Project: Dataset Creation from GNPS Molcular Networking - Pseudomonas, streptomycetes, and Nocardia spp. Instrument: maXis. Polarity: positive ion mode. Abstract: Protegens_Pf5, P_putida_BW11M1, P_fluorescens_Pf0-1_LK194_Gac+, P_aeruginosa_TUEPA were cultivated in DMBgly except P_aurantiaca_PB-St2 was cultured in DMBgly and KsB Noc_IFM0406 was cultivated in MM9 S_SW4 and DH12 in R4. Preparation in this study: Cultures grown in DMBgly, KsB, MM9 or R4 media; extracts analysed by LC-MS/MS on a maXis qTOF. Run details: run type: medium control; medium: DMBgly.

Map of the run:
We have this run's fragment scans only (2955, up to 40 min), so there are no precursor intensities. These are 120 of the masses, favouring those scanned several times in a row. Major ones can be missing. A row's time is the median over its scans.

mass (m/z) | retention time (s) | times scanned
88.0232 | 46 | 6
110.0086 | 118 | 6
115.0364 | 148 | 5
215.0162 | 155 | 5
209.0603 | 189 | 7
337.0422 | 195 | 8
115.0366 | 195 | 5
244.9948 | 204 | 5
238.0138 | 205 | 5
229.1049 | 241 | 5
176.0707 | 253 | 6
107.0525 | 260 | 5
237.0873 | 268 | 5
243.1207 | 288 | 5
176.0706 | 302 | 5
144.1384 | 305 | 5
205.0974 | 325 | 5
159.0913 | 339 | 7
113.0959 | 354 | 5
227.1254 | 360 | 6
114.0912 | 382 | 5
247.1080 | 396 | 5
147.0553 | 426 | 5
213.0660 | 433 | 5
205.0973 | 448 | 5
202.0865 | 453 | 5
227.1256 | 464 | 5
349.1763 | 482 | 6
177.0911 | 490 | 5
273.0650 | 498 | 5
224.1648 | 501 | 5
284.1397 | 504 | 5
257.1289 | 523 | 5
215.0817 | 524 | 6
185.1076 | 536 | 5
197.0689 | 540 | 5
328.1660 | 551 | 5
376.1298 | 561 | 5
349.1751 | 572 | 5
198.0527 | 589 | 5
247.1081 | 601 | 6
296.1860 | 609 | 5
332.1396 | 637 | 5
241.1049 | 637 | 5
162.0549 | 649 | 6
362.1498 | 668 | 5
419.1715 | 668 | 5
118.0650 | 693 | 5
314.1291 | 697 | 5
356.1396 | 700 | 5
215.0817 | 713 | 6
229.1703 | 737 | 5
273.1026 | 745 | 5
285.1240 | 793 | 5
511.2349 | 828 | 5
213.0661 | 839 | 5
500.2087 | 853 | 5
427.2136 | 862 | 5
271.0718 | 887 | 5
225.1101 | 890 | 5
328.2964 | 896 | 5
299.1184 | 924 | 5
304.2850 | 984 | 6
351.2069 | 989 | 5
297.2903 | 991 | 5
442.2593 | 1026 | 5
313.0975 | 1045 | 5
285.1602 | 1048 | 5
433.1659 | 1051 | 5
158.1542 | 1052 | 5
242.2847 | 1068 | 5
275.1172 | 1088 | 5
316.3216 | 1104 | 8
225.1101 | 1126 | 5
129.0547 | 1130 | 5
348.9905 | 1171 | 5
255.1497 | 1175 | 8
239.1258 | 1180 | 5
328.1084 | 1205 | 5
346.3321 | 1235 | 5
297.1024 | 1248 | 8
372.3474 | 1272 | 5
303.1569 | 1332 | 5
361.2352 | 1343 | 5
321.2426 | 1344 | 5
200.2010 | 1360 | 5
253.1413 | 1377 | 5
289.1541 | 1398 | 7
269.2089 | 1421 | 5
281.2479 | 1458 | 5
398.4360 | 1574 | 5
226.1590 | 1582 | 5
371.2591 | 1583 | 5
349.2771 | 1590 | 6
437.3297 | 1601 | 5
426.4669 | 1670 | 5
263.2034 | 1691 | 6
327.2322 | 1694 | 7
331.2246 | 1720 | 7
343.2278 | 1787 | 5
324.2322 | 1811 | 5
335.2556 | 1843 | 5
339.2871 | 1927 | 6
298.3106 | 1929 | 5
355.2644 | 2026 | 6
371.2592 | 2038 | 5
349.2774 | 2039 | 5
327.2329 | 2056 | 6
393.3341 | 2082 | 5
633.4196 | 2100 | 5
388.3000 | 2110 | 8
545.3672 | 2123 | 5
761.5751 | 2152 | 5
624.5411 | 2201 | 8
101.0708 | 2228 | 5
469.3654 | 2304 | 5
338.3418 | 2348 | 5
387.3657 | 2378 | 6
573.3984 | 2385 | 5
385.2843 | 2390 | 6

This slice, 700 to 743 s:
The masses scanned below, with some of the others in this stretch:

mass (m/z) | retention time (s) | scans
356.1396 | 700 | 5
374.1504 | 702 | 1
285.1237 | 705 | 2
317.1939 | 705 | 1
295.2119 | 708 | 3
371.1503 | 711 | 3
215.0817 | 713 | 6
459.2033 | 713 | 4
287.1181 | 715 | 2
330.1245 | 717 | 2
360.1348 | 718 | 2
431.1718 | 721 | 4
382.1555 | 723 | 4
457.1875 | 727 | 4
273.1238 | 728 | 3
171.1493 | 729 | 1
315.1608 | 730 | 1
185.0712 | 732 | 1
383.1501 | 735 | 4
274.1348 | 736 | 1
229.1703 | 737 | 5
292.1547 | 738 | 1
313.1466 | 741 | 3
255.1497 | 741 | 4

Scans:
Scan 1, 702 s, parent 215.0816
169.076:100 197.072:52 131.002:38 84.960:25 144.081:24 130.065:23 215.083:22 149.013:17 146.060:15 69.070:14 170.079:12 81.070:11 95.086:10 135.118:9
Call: Ion formula C12H11N2O2+; adduct and structure open.
Peaks:
215.083 = C12H11N2O2+ (precursor)
197.072 = C12H9N2O+
169.076 = C11H9N2+
146.060 = C9H8NO+
144.081 = C10H10N+
130.065 = C9H8N+

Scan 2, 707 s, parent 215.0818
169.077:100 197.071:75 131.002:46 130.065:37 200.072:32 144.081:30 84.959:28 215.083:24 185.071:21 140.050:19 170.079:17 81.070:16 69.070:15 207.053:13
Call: Ion formula C12H11N2O2+; adduct and structure open.
Peaks:
215.083 = C12H11N2O2+ (precursor)
197.071 = C12H9N2O+
185.071 = C11H9N2O+
169.077 = C11H9N2+
144.081 = C10H10N+
140.050 = C10H6N+
130.065 = C9H8N+

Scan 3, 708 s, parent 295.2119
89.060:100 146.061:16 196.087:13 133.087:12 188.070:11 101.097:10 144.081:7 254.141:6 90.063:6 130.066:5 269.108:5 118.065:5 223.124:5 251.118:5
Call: Tentatively 2-[2-[2-[2-(2-butoxyethoxy)ethoxy]ethoxy]ethoxy]ethanol, CCCCOCCOCCOCCOCCOCCO or a related isomer (C14H30O6, [M+H]+). Likely class: Organooxygen compounds.
Chance of each structure for C14H30O6 [M+H]+:
2-[2-[2-[2-(2-butoxyethoxy)ethoxy]ethoxy]ethoxy]ethanol, CCCCOCCOCCOCCOCCOCCO (0.41)
none of these (0.59)
Peaks:
133.087 = C6H13O3+
101.097 = C6H13O+
89.060 = C4H9O2+

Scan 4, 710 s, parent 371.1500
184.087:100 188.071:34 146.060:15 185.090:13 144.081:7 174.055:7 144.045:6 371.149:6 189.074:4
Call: Tentative composition C22H19N4O2+.
Peaks:
371.149 = C22H19N4O2+ (precursor)
188.071 = C11H10NO2+
184.087 = C11H10N3+
174.055 = C10H8NO2+
146.060 = C9H8NO+
144.081 = C10H10N+
144.045 = C9H6NO+

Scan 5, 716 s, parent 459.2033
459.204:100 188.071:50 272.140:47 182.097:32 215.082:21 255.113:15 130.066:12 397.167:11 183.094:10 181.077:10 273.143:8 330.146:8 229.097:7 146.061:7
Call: Small ions: 130.066 C9H8N+. Often a marker: 130.066 (indole methylene); isomers are possible. Ranked ion formulas (unconfirmed): C26H27N4O4+ 0.35. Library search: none.

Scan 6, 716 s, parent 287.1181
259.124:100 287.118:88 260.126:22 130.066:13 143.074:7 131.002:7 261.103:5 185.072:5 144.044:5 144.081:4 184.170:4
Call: Losses from the precursor: CO to 259.124. Ranked ion formulas (unconfirmed): C19H15N2O+ 0.95. If right, neutral C19H14N2O, [M+H]+. Assuming C19H15N2O+: fragment formulas: 261.103 C17H13N2O+, 259.124 C18H15N2+, 185.072 C11H9N2O+, 144.081 C10H10N+, 144.044 C9H6NO+, 130.066 C9H8N+. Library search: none.

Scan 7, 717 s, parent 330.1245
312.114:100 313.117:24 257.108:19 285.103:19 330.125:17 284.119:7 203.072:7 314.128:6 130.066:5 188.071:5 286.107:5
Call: Ion C20H16N3O2+, likely [M+H]+ of C20H15N3O2; structure open.
Chance of each structure for C20H15N3O2 [M+H]+:
2-hydroxy-3,4-bis(1H-indol-3-yl)-1,2-dihydropyrrol-5-one, O=C1NC(O)C(c2c[nH]c3ccccc23)=C1c1c[nH]c2ccccc12 (0.04)
O=C1NC(O)C2=C1N1c3ccccc3CC1c1[nH]c3ccccc3c12 (0.03)
Oc1[nH]c(-c2c[nH]c3ccccc23)cc1C1=c2ccccc2=NC1O (0.03)
none of these (0.90)
Peaks:
330.125 = C20H16N3O2+ (precursor)
312.114 = C20H14N3O+
285.103 = C19H13N2O+
284.119 = C19H14N3+
257.108 = C18H13N2+
188.071 = C11H10NO2+
130.066 = C9H8N+

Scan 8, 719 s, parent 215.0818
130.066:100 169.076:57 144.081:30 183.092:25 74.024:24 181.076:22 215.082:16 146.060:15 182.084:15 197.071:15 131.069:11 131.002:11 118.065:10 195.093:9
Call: Ion formula C12H11N2O2+; adduct and structure open.
Peaks:
215.082 = C12H11N2O2+ (precursor)
197.071 = C12H9N2O+
169.076 = C11H9N2+
146.060 = C9H8NO+
144.081 = C10H10N+
130.066 = C9H8N+
118.065 = C8H8N+
74.024 = C2H4NO2+

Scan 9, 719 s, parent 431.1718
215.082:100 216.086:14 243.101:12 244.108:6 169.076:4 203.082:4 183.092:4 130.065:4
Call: Ion C24H23N4O4+, likely [M+H]+ of C24H22N4O4; structure open.
Chance of each structure for C24H22N4O4 [M+H]+:
O=C(O)C1Cc2c([nH]c3ccccc23)C(C2NC(C(=O)O)Cc3c2[nH]c2ccccc32)N1 (in silico) (0.15)
none of these (0.85)
Peaks:
244.108 = C13H14N3O2+
243.101 = C13H13N3O2+•
215.082 = C12H11N2O2+
203.082 = C11H11N2O2+
183.092 = C12H11N2+
169.076 = C11H9N2+
130.065 = C9H8N+

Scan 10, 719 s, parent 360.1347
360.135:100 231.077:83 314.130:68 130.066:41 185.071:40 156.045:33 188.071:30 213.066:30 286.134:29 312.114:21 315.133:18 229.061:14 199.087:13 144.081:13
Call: Tentatively O=C(NC(Cc1c[nH]c2ccccc12)C(=O)O)c1ccnc2ccccc12 (C21H17N3O3, [M+H]+). Likely class: Carboxylic acids and derivatives.
Chance of each structure for C21H17N3O3 [M+H]+:
O=C(NC(Cc1c[nH]c2ccccc12)C(=O)O)c1ccnc2ccccc12 (0.60)
none of these (0.40)
Peaks:
360.135 = C21H18N3O3+ (precursor)
314.130 = C20H16N3O+
312.114 = C20H14N3O+
286.134 = C19H16N3+
231.077 = C12H11N2O3+
229.061 = C12H9N2O3+
213.066 = C12H9N2O2+
199.087 = C12H11N2O+
188.071 = C11H10NO2+
185.071 = C11H9N2O+
156.045 = C10H6NO+
144.081 = C10H10N+
130.066 = C9H8N+

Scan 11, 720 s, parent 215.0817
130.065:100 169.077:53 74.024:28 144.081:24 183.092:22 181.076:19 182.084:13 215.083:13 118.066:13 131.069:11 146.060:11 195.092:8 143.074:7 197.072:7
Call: Ion formula C12H11N2O2+; adduct and structure open.
Peaks:
215.083 = C12H11N2O2+ (precursor)
197.072 = C12H9N2O+
169.077 = C11H9N2+
146.060 = C9H8NO+
144.081 = C10H10N+
130.065 = C9H8N+
118.066 = C8H8N+
74.024 = C2H4NO2+

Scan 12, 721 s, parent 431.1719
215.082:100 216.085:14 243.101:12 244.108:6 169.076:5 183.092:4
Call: Ion C24H23N4O4+, likely [M+H]+ of C24H22N4O4; structure open.
Chance of each structure for C24H22N4O4 [M+H]+:
O=C(O)C1Cc2c([nH]c3ccccc23)C(C2NC(C(=O)O)Cc3c2[nH]c2ccccc32)N1 (in silico) (0.15)
none of these (0.85)
Peaks:
244.108 = C13H14N3O2+
243.101 = C13H13N3O2+•
215.082 = C12H11N2O2+
183.092 = C12H11N2+
169.076 = C11H9N2+

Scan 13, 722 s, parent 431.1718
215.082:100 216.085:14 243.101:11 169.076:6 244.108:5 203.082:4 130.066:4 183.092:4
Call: Ion C24H23N4O4+, likely [M+H]+ of C24H22N4O4; structure open.
Chance of each structure for C24H22N4O4 [M+H]+:
O=C(O)C1Cc2c([nH]c3ccccc23)C(C2NC(C(=O)O)Cc3c2[nH]c2ccccc32)N1 (in silico) (0.15)
none of these (0.85)
Peaks:
244.108 = C13H14N3O2+
243.101 = C13H13N3O2+•
215.082 = C12H11N2O2+
203.082 = C11H11N2O2+
183.092 = C12H11N2+
169.076 = C11H9N2+
130.066 = C9H8N+

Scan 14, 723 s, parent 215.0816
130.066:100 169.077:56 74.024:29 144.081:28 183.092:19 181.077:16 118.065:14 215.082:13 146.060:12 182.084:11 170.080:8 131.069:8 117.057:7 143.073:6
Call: Ion formula C12H11N2O2+; adduct and structure open.
Peaks:
215.082 = C12H11N2O2+ (precursor)
169.077 = C11H9N2+
146.060 = C9H8NO+
144.081 = C10H10N+
130.066 = C9H8N+
118.065 = C8H8N+
74.024 = C2H4NO2+

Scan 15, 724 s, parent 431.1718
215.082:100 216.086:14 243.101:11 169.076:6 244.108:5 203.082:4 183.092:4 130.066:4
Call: Ion C24H23N4O4+, likely [M+H]+ of C24H22N4O4; structure open.
Chance of each structure for C24H22N4O4 [M+H]+:
O=C(O)C1Cc2c([nH]c3ccccc23)C(C2NC(C(=O)O)Cc3c2[nH]c2ccccc32)N1 (in silico) (0.15)
none of these (0.85)
Peaks:
244.108 = C13H14N3O2+
243.101 = C13H13N3O2+•
215.082 = C12H11N2O2+
203.082 = C11H11N2O2+
183.092 = C12H11N2+
169.076 = C11H9N2+
130.066 = C9H8N+

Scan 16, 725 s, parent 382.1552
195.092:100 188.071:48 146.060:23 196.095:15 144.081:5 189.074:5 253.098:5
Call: Tentatively N-9-acridinyltryptophan, O=C(O)C(Cc1c[nH]c2ccccc12)Nc1c2ccccc2nc2ccccc12 or a related isomer (C24H19N3O2, [M+H]+).
Chance of each structure for C24H19N3O2 [M+H]+:
N-9-acridinyltryptophan, O=C(O)C(Cc1c[nH]c2ccccc12)Nc1c2ccccc2nc2ccccc12 (0.35)
O=C(O)C1Cc2c([nH]c3ccccc23)C(c2ccc3[nH]c4ccccc4c3c2)N1 (in silico) (0.04)
none of these (0.61)
Peaks:
253.098 = C15H13N2O2+
195.092 = C13H11N2+
188.071 = C11H10NO2+
146.060 = C9H8NO+
144.081 = C10H10N+

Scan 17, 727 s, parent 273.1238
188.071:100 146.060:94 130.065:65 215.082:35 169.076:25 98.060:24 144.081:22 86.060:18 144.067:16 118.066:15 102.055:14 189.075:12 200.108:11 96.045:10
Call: Ion C15H17N2O3+, likely [M+H]+ of C15H16N2O3; structure open.
Peaks:
215.082 = C12H11N2O2+
200.108 = C13H14NO+
188.071 = C11H10NO2+
169.076 = C11H9N2+
146.060 = C9H8NO+
144.081 = C10H10N+
144.067 = C6H10NO3+
130.065 = C9H8N+
118.066 = C8H8N+
102.055 = C4H8NO2+
98.060 = C5H8NO+
96.045 = C5H6NO+
86.060 = C4H8NO+

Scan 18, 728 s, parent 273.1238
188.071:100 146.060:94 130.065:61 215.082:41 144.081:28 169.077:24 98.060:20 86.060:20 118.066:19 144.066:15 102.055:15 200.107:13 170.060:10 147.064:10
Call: Ion C15H17N2O3+, likely [M+H]+ of C15H16N2O3; structure open.
Peaks:
215.082 = C12H11N2O2+
200.107 = C13H14NO+
188.071 = C11H10NO2+
170.060 = C11H8NO+
169.077 = C11H9N2+
146.060 = C9H8NO+
144.081 = C10H10N+
144.066 = C6H10NO3+
130.065 = C9H8N+
118.066 = C8H8N+
102.055 = C4H8NO2+
98.060 = C5H8NO+
86.060 = C4H8NO+

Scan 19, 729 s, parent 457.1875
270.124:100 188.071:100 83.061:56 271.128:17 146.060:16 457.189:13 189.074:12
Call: Small ions: 83.061 C4H7N2+. Ranked ion formulas (unconfirmed): C26H25N4O4+ 0.49. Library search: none.

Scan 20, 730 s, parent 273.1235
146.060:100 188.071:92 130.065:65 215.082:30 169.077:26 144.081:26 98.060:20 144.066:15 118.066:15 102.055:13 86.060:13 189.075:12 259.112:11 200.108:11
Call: Ion C15H17N2O3+, likely [M+H]+ of C15H16N2O3; structure open.
Peaks:
215.082 = C12H11N2O2+
200.108 = C13H14NO+
188.071 = C11H10NO2+
169.077 = C11H9N2+
146.060 = C9H8NO+
144.081 = C10H10N+
144.066 = C6H10NO3+
130.065 = C9H8N+
118.066 = C8H8N+
102.055 = C4H8NO2+
98.060 = C5H8NO+
86.060 = C4H8NO+

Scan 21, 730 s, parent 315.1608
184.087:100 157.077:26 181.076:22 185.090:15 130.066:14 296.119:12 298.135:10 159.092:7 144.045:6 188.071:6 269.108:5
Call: Ion formula C20H19N4+; adduct and structure open.
Peaks:
298.135 = C20H16N3+
269.108 = C19H13N2+
184.087 = C11H10N3+
181.076 = C12H9N2+
159.092 = C10H11N2+
157.077 = C10H9N2+
130.066 = C9H8N+

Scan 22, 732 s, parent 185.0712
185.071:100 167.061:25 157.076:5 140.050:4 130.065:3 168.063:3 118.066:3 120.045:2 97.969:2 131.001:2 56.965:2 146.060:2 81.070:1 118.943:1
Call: Ion C11H9N2O+, likely [M+H]+ of C11H8N2O; structure open.
Peaks:
185.071 = C11H9N2O+ (precursor)
167.061 = C11H7N2+
157.076 = C10H9N2+
146.060 = C9H8NO+
140.050 = C10H6N+
130.065 = C9H8N+
120.045 = C7H6NO+
118.066 = C8H8N+

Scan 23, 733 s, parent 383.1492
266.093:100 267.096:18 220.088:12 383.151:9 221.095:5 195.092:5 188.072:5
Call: Ion C23H19N4O2+, likely [M+H]+ of C23H18N4O2; structure open.
Peaks:
383.151 = C23H19N4O2+ (precursor)
266.093 = C15H12N3O2+
220.088 = C14H10N3+
195.092 = C13H11N2+
188.072 = C11H10NO2+

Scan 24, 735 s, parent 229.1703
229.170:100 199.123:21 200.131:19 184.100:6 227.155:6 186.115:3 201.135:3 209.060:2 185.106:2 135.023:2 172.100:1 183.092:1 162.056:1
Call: Ion C15H21N2+, likely [M+H]+ of C15H20N2; structure open. Likely class: Quinolines and derivatives.
Chance of each structure for C15H20N2 [M+H]+:
GNF-Pf-3651, CCCc1c(CC)c(=N)c2ccccc2n1C (0.35)
none of these (0.65)
Peaks:
229.170 = C15H21N2+ (precursor)
200.131 = C13H16N2+•
199.123 = C13H15N2+
186.115 = C12H14N2+•

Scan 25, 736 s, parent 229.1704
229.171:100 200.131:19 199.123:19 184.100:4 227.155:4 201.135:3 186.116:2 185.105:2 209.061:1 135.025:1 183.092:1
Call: Ion C15H21N2+, likely [M+H]+ of C15H20N2; structure open. Likely class: Quinolines and derivatives.
Chance of each structure for C15H20N2 [M+H]+:
GNF-Pf-3651, CCCc1c(CC)c(=N)c2ccccc2n1C (0.35)
none of these (0.65)
Peaks:
229.171 = C15H21N2+ (precursor)
200.131 = C13H16N2+•
199.123 = C13H15N2+
186.116 = C12H14N2+•

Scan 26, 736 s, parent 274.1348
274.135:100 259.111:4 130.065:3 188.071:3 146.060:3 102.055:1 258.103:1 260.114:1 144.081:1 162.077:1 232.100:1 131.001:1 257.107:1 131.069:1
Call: Small ions: 144.081 C10H10N+, 130.065 C9H8N+. Often a marker: 130.065 (indole methylene); isomers are possible. No confident formula. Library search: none.

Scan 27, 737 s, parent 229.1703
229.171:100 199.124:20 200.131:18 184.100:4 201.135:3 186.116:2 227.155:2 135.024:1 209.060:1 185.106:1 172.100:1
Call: Ion C15H21N2+, likely [M+H]+ of C15H20N2; structure open. Likely class: Quinolines and derivatives.
Chance of each structure for C15H20N2 [M+H]+:
GNF-Pf-3651, CCCc1c(CC)c(=N)c2ccccc2n1C (0.35)
none of these (0.65)
Peaks:
229.171 = C15H21N2+ (precursor)
200.131 = C13H16N2+•
199.124 = C13H15N2+
186.116 = C12H14N2+•

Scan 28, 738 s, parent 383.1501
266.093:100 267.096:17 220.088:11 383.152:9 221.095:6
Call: Ion C23H19N4O2+, likely [M+H]+ of C23H18N4O2; structure open.
Peaks:
383.152 = C23H19N4O2+ (precursor)
266.093 = C15H12N3O2+
220.088 = C14H10N3+

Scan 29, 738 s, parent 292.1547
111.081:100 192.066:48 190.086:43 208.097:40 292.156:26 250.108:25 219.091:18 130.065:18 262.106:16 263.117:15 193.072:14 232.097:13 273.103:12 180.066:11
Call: Ion C16H22NO4+, likely [M+H]+ of C16H21NO4; structure open.
Peaks:
292.156 = C16H22NO4+ (precursor)
250.108 = C13H16NO4+
232.097 = C13H14NO3+
208.097 = C11H14NO3+
192.066 = C10H10NO3+
190.086 = C11H12NO2+
180.066 = C9H10NO3+
130.065 = C9H8N+
111.081 = C7H11O+

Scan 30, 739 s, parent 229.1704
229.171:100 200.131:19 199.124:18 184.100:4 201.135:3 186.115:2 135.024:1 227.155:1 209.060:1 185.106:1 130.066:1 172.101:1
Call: Ion C15H21N2+, likely [M+H]+ of C15H20N2; structure open. Likely class: Quinolines and derivatives.
Chance of each structure for C15H20N2 [M+H]+:
GNF-Pf-3651, CCCc1c(CC)c(=N)c2ccccc2n1C (0.35)
none of these (0.65)
Peaks:
229.171 = C15H21N2+ (precursor)
200.131 = C13H16N2+•
199.124 = C13H15N2+
186.115 = C12H14N2+•
130.066 = C9H8N+

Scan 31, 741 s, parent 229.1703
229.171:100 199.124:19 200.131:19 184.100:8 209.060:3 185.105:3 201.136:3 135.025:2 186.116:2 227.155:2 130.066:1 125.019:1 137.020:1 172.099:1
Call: Ion C15H21N2+, likely [M+H]+ of C15H20N2; structure open. Likely class: Quinolines and derivatives.
Chance of each structure for C15H20N2 [M+H]+:
GNF-Pf-3651, CCCc1c(CC)c(=N)c2ccccc2n1C (0.35)
none of these (0.65)
Peaks:
229.171 = C15H21N2+ (precursor)
200.131 = C13H16N2+•
199.124 = C13H15N2+
186.116 = C12H14N2+•
130.066 = C9H8N+

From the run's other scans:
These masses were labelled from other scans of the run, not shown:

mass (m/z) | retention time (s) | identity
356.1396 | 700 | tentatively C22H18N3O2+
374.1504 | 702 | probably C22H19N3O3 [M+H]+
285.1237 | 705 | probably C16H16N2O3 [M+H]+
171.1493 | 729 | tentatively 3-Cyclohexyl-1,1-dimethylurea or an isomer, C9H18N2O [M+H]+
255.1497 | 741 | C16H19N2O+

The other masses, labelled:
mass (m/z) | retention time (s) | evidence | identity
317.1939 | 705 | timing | probably [M+Na]+ of the molecule that gives 295.2119 (C14H30O6), usually a lab contaminant
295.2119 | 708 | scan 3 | tentatively 2-[2-[2-[2-(2-butoxyethoxy)ethoxy]ethoxy]ethoxy]ethanol or an isomer, C14H30O6 [M+H]+, usually a lab contaminant
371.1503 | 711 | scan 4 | tentatively C22H19N4O2+
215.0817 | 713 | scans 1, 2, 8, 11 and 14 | C12H11N2O2+
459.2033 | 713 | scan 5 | unknown
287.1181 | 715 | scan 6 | unknown
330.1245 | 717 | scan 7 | probably C20H15N3O2 [M+H]+
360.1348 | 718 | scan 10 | tentatively O=C(NC(Cc1c[nH]c2ccccc12)C(=O)O)c1ccnc2ccccc12, C21H17N3O3 [M+H]+
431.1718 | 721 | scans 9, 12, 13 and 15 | probably C24H22N4O4 [M+H]+
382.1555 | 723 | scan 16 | tentatively N-9-acridinyltryptophan or an isomer, C24H19N3O2 [M+H]+
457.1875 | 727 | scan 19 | unknown
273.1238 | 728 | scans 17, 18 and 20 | probably C15H16N2O3 [M+H]+
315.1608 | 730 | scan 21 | C20H19N4+
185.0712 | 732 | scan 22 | probably C11H8N2O [M+H]+
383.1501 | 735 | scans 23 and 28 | probably C23H18N4O2 [M+H]+
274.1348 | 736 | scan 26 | unknown
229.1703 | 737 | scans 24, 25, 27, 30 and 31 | probably C15H20N2 [M+H]+
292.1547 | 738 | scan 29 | probably C16H21NO4 [M+H]+
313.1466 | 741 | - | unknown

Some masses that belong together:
- At 708 s, 2 masses probably come from one molecule, tentatively 2-[2-[2-[2-(2-butoxyethoxy)ethoxy]ethoxy]ethoxy]ethanol or an isomer (C14H30O6), usually a lab contaminant: 295.2119 [M+H]+ and 317.1939 [M+Na]+.